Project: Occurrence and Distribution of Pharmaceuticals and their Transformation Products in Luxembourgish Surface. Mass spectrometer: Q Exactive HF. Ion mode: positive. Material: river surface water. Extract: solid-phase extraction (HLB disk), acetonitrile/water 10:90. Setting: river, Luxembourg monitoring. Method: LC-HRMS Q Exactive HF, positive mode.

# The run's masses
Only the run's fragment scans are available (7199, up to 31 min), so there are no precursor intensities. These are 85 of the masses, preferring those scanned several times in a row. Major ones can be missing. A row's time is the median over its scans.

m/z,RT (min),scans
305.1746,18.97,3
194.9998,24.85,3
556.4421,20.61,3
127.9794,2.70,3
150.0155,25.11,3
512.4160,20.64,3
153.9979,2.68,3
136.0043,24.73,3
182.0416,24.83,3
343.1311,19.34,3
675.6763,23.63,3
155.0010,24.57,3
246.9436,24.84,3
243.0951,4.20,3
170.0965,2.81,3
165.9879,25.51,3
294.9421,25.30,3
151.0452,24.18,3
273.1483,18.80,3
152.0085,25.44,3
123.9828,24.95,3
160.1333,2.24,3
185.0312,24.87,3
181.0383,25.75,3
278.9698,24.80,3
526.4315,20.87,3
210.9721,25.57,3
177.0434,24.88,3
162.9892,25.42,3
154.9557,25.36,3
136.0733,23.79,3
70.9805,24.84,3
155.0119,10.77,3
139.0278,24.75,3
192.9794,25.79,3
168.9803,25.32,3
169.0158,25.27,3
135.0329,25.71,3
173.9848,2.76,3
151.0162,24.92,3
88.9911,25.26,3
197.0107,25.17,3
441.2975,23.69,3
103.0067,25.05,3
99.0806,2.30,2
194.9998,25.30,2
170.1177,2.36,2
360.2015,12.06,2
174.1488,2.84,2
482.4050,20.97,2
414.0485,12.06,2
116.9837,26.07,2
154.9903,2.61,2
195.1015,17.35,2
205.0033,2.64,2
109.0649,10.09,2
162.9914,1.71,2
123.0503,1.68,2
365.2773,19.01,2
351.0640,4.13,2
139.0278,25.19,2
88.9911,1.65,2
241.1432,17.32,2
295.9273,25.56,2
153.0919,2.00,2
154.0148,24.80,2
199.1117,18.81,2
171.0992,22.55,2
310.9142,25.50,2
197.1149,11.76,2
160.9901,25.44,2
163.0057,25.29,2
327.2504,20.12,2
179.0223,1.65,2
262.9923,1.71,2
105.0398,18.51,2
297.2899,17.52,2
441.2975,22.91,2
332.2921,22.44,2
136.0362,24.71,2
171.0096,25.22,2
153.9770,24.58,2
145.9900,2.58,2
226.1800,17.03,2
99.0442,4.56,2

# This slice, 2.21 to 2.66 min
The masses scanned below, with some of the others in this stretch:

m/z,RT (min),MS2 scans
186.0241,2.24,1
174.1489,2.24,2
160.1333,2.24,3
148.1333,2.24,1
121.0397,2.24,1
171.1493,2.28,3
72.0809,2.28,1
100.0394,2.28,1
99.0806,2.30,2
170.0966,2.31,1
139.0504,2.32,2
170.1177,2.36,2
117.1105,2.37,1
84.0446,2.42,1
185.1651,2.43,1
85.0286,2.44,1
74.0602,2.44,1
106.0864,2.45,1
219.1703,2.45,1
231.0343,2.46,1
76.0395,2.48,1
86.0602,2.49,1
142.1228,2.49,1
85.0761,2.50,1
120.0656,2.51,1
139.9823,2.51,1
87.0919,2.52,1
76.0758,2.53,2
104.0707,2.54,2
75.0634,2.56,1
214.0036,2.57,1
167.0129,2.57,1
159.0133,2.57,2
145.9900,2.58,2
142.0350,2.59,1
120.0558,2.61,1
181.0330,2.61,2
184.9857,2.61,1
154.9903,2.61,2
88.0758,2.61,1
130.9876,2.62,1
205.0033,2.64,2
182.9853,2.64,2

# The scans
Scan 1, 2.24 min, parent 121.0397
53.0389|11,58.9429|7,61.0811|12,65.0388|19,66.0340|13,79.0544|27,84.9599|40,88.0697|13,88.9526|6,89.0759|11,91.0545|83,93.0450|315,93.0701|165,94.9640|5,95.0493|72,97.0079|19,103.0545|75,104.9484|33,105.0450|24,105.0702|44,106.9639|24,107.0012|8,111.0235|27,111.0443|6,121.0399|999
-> Composition C6H5N2O+; not identified further.

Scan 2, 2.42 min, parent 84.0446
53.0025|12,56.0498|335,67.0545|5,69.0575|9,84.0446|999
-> Tentative composition C4H6NO+. Confidence 0.83.
Peak formulas, by exact mass:
  m/z 84.0446 precursor
  m/z 56.0498 C3H6N+ loss of CO

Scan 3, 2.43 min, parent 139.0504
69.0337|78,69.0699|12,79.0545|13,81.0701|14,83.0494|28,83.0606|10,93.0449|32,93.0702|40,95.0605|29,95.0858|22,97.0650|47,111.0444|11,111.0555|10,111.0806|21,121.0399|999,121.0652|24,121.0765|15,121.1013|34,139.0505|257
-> Tentatively Urocanic acid, O=C(O)C=Cc1cnc[nH]1 (C6H6N2O2, [M+H]+). Confidence 0.64.
Peak formulas, by exact mass:
  m/z 139.0505 precursor
  m/z 121.0399 C6H5N2O+ loss of H2O
  m/z 69.0337 C4H5O+ loss of C2H2N2O
Chance of each structure for C6H6N2O2 [M+H]+:
  0.64 Urocanic acid, O=C(O)C=Cc1cnc[nH]1
  0.36 not listed

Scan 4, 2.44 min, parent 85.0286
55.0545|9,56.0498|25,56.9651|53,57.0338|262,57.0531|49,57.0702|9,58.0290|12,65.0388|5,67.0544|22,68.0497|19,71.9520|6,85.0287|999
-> C4H5O2+; most likely C4H4O2 as [M+H]+. No structure assigned. Confidence 0.84.
Peak formulas, by exact mass:
  m/z 85.0287 precursor
  m/z 57.0338 C3H5O+ loss of CO
Chance of each structure for C4H4O2 [M+H]+:
  0.27 2(5H)-Furanone, O=C1C=CCO1
  0.73 not listed

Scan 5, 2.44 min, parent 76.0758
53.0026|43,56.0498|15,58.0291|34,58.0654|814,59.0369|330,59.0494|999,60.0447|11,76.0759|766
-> C3H10NO+; most likely C3H9NO as [M+H]+. No structure assigned. Confidence 1.00. Class: Organonitrogen compounds.
Peak formulas, by exact mass:
  m/z 76.0759 precursor
  m/z 59.0494 C3H7O+ loss of NH3
  m/z 58.0654 C3H8N+ loss of H2O
Chance of each structure for C3H9NO [M+H]+:
  0.19 Alaninol, CC(N)CO
  0.06 3-Amino-1-propanol, NCCCO
  0.04 1-Amino-2-propanol, CC(O)CN
  0.71 not listed

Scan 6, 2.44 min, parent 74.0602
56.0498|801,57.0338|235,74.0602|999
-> Tentative composition C3H8NO+. Confidence 0.89.
Peak formulas, by exact mass:
  m/z 74.0602 precursor
  m/z 57.0338 C3H5O+ loss of NH3
  m/z 56.0498 C3H6N+ loss of H2O
Chance of each structure for C3H7NO [M+H]+:
  0.15 2-aminoprop-2-en-1-ol, C=C(N)CO
  0.11 N-Methylacetamide, CNC(C)=O
  0.09 Propanamide, CCC(N)=O
  0.08 3-aminoprop-2-en-1-ol, NC=CCO
  0.07 Aminoacetone, CC(=O)CN
  0.50 not listed

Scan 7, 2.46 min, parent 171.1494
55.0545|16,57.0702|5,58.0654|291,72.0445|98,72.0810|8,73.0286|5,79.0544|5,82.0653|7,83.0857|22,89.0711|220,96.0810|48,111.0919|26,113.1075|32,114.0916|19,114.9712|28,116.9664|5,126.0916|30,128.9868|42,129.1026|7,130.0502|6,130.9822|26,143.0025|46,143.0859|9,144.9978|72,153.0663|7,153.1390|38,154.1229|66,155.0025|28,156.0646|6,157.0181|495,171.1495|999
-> C9H19N2O+; most likely C9H18N2O as [M+H]+. No structure assigned. Confidence 0.87.
Peak formulas, by exact mass:
  m/z 171.1495 precursor
  m/z 154.1229 C9H16NO+ loss of NH3
  m/z 153.1390 C9H17N2+ loss of H2O
  m/z 126.0916 C7H12NO+ loss of C2H7N
  m/z 113.1075 C6H13N2+ loss of C3H6O
  m/z 111.0919 C6H11N2+ loss of C3H8O
  m/z 96.0810 C6H10N+ loss of C3H9NO
  m/z 89.0711 C3H9N2O+ loss of C6H10
  m/z 83.0857 C6H11+ loss of C3H8N2O
  m/z 72.0445 C3H6NO+ loss of C6H13N
  m/z 58.0654 C3H8N+

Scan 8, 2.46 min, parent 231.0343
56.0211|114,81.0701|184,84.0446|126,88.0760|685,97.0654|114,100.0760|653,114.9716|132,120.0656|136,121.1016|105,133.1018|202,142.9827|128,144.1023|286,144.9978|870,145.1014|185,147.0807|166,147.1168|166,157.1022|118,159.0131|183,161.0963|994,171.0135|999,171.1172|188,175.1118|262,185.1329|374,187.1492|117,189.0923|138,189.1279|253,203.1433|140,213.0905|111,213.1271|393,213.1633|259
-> Mass differences fit C2H4O2 to 171.0135. Low-mass fragments fit 97.0654 C6H9O+, 81.0701 C6H9+. Formula: undetermined. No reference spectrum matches.

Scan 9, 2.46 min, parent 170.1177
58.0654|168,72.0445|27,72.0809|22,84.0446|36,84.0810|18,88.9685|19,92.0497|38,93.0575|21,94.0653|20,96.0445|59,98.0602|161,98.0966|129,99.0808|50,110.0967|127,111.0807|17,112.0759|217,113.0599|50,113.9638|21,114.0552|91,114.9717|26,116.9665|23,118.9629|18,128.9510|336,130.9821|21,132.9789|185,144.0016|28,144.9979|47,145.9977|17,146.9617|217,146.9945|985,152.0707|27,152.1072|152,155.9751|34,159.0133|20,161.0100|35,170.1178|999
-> Composition C9H16NO2+; not identified further.

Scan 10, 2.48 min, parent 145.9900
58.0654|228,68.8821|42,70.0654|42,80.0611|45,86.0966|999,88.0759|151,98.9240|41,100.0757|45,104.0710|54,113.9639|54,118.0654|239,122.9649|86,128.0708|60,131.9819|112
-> Formula: undetermined. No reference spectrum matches.

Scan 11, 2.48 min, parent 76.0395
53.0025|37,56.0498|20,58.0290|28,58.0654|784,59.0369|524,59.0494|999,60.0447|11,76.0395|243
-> Composition C2H6NO2+; not identified further. Much of the strong signal is not assigned to this ion.

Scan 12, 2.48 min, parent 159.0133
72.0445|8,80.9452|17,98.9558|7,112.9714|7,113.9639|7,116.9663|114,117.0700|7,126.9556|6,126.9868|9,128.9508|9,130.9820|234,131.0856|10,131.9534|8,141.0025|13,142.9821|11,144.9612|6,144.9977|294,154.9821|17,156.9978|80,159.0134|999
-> Mass differences fit C2H4 to 130.9820, C3H6 to 116.9663. Formula: undetermined. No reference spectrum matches.

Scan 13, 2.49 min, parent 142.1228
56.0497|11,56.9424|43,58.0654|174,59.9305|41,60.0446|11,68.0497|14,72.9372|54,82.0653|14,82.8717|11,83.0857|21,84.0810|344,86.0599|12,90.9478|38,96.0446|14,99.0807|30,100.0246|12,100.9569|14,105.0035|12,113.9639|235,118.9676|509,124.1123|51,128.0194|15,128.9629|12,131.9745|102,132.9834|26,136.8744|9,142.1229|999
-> Tentative composition C8H16NO+.

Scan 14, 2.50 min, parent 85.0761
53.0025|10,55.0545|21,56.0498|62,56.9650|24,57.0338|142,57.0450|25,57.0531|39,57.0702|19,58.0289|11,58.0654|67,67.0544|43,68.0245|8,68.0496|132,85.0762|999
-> Composition C4H9N2+; not identified further. This scan alone may not settle the call.

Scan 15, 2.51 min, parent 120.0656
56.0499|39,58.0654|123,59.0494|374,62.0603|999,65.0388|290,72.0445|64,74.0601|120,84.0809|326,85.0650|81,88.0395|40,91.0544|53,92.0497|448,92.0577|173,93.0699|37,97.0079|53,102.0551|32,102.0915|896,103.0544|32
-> Mass differences fit CH2O2 to 74.0601. Low-mass fragments fit 74.0601 C3H8NO+, 72.0445 C3H6NO+, 62.0603 C2H8NO+, 59.0494 C3H7O+, 58.0654 C3H8N+. Formula: undetermined. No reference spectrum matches.

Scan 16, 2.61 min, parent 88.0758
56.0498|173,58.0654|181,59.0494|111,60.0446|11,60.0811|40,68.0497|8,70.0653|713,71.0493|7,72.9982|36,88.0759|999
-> Composition C4H10NO+; not identified further. Confidence 1.00.
Peak formulas, by exact mass:
  m/z 88.0759 precursor
  m/z 70.0653 C4H8N+ loss of H2O
  m/z 60.0811 C3H10N+ loss of CO
  m/z 59.0494 C3H7O+ loss of CH3N
  m/z 58.0654 C3H8N+ loss of CH2O
  m/z 56.0498 C3H6N+ loss of CH4O

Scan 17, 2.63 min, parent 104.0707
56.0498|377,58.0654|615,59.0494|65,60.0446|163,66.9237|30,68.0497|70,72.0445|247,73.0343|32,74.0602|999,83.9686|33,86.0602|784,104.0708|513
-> C4H10NO2+; most likely C4H9NO2 as [M+H]+. No structure assigned. Confidence 0.98.
Peak formulas, by exact mass:
  m/z 104.0708 precursor
  m/z 86.0602 C4H8NO+ loss of H2O
  m/z 74.0602 C3H8NO+ loss of CH2O
  m/z 72.0445 C3H6NO+ loss of CH4O
  m/z 68.0497 C4H6N+ loss of 2 H2O
  m/z 60.0446 C2H6NO+ loss of C2H4O
  m/z 59.0494 C3H7O+ loss of CH3NO
  m/z 58.0654 C3H8N+ loss of CH2O2
  m/z 56.0498 C3H6N+ loss of CH4O2
Chance of each structure for C4H9NO2 [M+H]+:
  0.07 [3-(hydroxymethyl)aziridin-2-yl]methanol, OCC1NC1CO
  0.05 2-(2-hydroxyethylamino)acetaldehyde, O=CCNCCO
  0.88 not listed

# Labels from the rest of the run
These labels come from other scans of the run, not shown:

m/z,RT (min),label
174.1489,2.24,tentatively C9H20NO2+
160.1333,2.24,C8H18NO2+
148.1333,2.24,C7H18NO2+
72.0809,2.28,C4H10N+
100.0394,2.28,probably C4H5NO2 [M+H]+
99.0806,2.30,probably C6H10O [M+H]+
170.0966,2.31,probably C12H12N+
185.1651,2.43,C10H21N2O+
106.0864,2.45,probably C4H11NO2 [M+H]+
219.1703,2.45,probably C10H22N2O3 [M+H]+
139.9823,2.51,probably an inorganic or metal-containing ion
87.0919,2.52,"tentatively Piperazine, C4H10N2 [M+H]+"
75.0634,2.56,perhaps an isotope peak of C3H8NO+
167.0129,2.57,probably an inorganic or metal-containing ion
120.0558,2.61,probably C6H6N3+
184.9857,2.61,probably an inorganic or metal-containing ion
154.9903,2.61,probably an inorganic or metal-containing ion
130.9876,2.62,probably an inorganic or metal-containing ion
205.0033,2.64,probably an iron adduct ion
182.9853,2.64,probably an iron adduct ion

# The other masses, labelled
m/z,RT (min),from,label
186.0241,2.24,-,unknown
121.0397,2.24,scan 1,probably C6H5N2O+
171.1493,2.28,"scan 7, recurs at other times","probably C9H18N2O [M+H]+ (perhaps background, or a peak's tail)"
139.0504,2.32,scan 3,"tentatively Urocanic acid, C6H6N2O2 [M+H]+"
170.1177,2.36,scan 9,probably C9H16NO2+
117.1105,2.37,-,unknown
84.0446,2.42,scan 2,tentatively C4H6NO+
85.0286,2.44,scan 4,probably C4H4O2 [M+H]+
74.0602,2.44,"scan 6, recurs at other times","tentatively C3H8NO+ (perhaps background, or a peak's tail)"
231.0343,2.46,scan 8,unknown
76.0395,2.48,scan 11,probably C2H6NO2+ (the spectrum may be mixed)
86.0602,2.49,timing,probably [M+H-H2O]+ of the molecule that gives 104.0707 (C4H9NO2)
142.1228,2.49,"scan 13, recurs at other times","tentatively C8H16NO+ (perhaps background, or a peak's tail)"
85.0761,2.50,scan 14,probably C4H9N2+
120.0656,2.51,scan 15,unknown
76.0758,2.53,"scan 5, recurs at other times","probably C3H9NO [M+H]+ (perhaps background, or a peak's tail)"
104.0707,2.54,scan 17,probably C4H9NO2 [M+H]+
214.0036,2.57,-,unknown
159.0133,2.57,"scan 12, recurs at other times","unknown (perhaps background, or a peak's tail)"
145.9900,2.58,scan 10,unknown
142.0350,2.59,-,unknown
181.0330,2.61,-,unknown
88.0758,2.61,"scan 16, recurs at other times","C4H10NO+ (perhaps background, or a peak's tail)"

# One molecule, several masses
- At 2.54 min, 2 masses probably come from one molecule, C4H9NO2: 104.0707 [M+H]+ and 86.0602 [M+H-H2O]+.